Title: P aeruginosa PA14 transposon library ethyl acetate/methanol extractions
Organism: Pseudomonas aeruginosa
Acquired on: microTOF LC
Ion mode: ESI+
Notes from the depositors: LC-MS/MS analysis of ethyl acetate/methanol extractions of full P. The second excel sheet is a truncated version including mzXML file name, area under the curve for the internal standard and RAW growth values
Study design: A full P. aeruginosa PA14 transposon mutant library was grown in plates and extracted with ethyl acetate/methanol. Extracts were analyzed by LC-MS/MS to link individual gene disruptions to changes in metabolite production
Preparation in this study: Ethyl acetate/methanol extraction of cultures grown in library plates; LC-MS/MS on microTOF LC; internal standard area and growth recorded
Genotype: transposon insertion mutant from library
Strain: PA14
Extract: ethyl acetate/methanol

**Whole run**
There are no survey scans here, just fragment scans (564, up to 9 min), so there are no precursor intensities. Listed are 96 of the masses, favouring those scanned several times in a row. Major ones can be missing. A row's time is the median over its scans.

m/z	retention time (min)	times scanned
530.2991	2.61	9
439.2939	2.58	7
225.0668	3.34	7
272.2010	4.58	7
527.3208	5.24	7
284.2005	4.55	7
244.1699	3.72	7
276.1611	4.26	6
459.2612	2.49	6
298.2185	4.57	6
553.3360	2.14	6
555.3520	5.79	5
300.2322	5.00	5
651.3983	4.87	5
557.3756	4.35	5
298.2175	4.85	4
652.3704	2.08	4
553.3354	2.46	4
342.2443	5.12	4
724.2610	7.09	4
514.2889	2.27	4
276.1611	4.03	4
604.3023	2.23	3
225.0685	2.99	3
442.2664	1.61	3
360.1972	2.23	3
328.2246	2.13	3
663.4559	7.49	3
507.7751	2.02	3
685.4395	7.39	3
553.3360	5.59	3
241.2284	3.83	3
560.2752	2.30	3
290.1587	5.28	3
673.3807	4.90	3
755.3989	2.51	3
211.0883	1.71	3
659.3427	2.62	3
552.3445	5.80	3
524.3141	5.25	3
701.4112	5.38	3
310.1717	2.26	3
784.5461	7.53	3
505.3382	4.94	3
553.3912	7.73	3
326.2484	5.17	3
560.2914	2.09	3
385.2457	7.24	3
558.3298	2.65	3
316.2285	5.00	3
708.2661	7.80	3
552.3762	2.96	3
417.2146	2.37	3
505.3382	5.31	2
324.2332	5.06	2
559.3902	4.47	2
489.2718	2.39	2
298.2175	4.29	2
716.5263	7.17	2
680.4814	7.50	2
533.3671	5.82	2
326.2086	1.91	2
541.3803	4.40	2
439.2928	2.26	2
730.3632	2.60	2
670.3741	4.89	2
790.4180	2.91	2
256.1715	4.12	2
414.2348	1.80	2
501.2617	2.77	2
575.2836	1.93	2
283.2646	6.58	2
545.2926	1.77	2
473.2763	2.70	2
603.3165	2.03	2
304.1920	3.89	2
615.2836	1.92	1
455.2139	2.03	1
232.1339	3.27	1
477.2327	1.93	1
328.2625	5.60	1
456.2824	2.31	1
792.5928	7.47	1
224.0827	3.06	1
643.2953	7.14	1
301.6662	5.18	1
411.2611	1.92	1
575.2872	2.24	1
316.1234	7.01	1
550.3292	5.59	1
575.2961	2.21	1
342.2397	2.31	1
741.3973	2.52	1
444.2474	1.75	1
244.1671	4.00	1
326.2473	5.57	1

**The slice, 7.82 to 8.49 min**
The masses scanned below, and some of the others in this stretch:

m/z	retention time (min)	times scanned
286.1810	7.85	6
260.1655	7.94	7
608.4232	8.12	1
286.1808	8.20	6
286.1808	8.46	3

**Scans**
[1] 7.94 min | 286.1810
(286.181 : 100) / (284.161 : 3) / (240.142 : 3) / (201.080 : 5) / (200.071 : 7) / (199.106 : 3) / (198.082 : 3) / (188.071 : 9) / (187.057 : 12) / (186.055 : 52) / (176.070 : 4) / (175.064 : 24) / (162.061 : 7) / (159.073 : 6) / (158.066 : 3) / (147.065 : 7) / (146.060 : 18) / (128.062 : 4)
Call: C18H24NO2+; most likely C18H23NO2 as [M+H]+. No structure assigned. (p = 0.79).
Possible structures for C18H23NO2 [M+H]+ (probability): 1-hydroxy-2-(non-1-en-1-yl)quinolin-4-one, CCCCCCCC=Cc1cc(=O)c2ccccc2n1O (0.38) | 1-hydroxy-2-[(E)-non-2-enyl]quinolin-4-one, CCCCCCC=CCc1cc(=O)c2ccccc2n1O (0.06) | 4-(octylamino)naphthalene-1,2-dione, CCCCCCCCNC1=CC(=O)C(=O)c2ccccc21 (0.03) | none of these (0.53)
Fragment ions: 286.181: C18H24NO2+ precursor | 200.071: C12H10NO2+ (loss of C6H14) | 188.071: C11H10NO2+ (loss of C7H14) | 186.055: C11H8NO2+ | 176.070: C10H10NO2+ | 146.060: C9H8NO+

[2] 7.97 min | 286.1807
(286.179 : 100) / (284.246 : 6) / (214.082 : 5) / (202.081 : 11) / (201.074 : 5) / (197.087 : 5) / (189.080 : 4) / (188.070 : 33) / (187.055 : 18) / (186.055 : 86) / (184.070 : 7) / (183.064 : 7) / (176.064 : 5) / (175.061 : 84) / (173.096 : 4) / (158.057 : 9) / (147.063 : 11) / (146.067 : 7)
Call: Probably not a sample metabolite as such: calcium adduct ion, CaC15H29NNa+. (p = 0.79)

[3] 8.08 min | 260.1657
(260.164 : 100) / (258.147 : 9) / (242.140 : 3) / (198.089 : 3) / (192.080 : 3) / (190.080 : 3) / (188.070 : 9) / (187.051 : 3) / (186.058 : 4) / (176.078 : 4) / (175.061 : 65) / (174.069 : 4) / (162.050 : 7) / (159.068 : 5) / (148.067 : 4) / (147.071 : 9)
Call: C16H22NO2+; most likely C16H21NO2 as [M+H]+. No structure assigned. (p = 0.74).
Possible structures for C16H21NO2 [M+H]+ (probability): 2-heptyl-3-hydroxy-4(1H)-Quinolone, CCCCCCCc1nc2ccccc2c(O)c1O (0.24) | none of these (0.76)
Fragment ions: 260.164: C16H22NO2+ precursor | 198.089: C13H12NO+ | 188.070: C11H10NO2+ (loss of C5H12)

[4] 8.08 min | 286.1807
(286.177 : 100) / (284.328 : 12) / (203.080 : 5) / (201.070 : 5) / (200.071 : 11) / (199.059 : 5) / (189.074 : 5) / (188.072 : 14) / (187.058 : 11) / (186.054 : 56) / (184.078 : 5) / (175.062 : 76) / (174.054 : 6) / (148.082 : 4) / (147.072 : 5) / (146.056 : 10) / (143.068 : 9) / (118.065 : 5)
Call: Probably not a sample metabolite as such: calcium adduct ion, CaC15H29NNa+. (p = 0.79)

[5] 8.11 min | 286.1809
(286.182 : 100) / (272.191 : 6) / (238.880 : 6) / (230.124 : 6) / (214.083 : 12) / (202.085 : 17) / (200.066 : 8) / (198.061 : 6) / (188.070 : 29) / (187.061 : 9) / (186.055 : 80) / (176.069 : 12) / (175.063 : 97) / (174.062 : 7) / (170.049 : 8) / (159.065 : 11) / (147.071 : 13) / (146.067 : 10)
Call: Probably not a sample metabolite as such: calcium adduct ion, CaC15H29NNa+. (p = 0.79)

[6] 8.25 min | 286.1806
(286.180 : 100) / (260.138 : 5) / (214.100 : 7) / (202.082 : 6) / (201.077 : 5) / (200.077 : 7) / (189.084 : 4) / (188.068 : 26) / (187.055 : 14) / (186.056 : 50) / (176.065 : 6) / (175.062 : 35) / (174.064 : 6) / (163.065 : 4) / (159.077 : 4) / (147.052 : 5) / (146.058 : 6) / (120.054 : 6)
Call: Probably not a sample metabolite as such: calcium adduct ion, CaC15H29NNa+. (p = 0.79)

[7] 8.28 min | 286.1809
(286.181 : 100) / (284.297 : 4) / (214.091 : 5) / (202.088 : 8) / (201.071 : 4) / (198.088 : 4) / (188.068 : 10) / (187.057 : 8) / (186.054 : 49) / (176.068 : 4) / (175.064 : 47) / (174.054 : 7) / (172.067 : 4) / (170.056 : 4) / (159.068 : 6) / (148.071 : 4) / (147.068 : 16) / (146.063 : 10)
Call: Probably not a sample metabolite as such: calcium adduct ion, CaC15H29NNa+. (p = 0.79)

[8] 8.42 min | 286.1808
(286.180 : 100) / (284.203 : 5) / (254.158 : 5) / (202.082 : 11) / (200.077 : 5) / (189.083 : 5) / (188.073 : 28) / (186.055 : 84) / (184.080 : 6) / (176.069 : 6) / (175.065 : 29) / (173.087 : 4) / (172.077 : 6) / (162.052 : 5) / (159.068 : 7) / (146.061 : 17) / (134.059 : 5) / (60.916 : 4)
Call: Probably not a sample metabolite as such: calcium adduct ion, CaC15H29NNa+. (p = 0.79)

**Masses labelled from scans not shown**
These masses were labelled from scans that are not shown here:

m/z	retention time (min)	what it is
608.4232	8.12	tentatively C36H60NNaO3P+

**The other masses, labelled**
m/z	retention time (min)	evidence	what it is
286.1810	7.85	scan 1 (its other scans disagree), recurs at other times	probably C18H23NO2 [M+H]+ (perhaps background, or a peak's tail)
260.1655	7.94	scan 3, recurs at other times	probably C16H21NO2 [M+H]+ (perhaps background, or a peak's tail)
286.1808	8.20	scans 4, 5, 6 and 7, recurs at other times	probably a calcium adduct ion (perhaps background, or a peak's tail)
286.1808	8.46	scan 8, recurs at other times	probably a calcium adduct ion (perhaps background, or a peak's tail)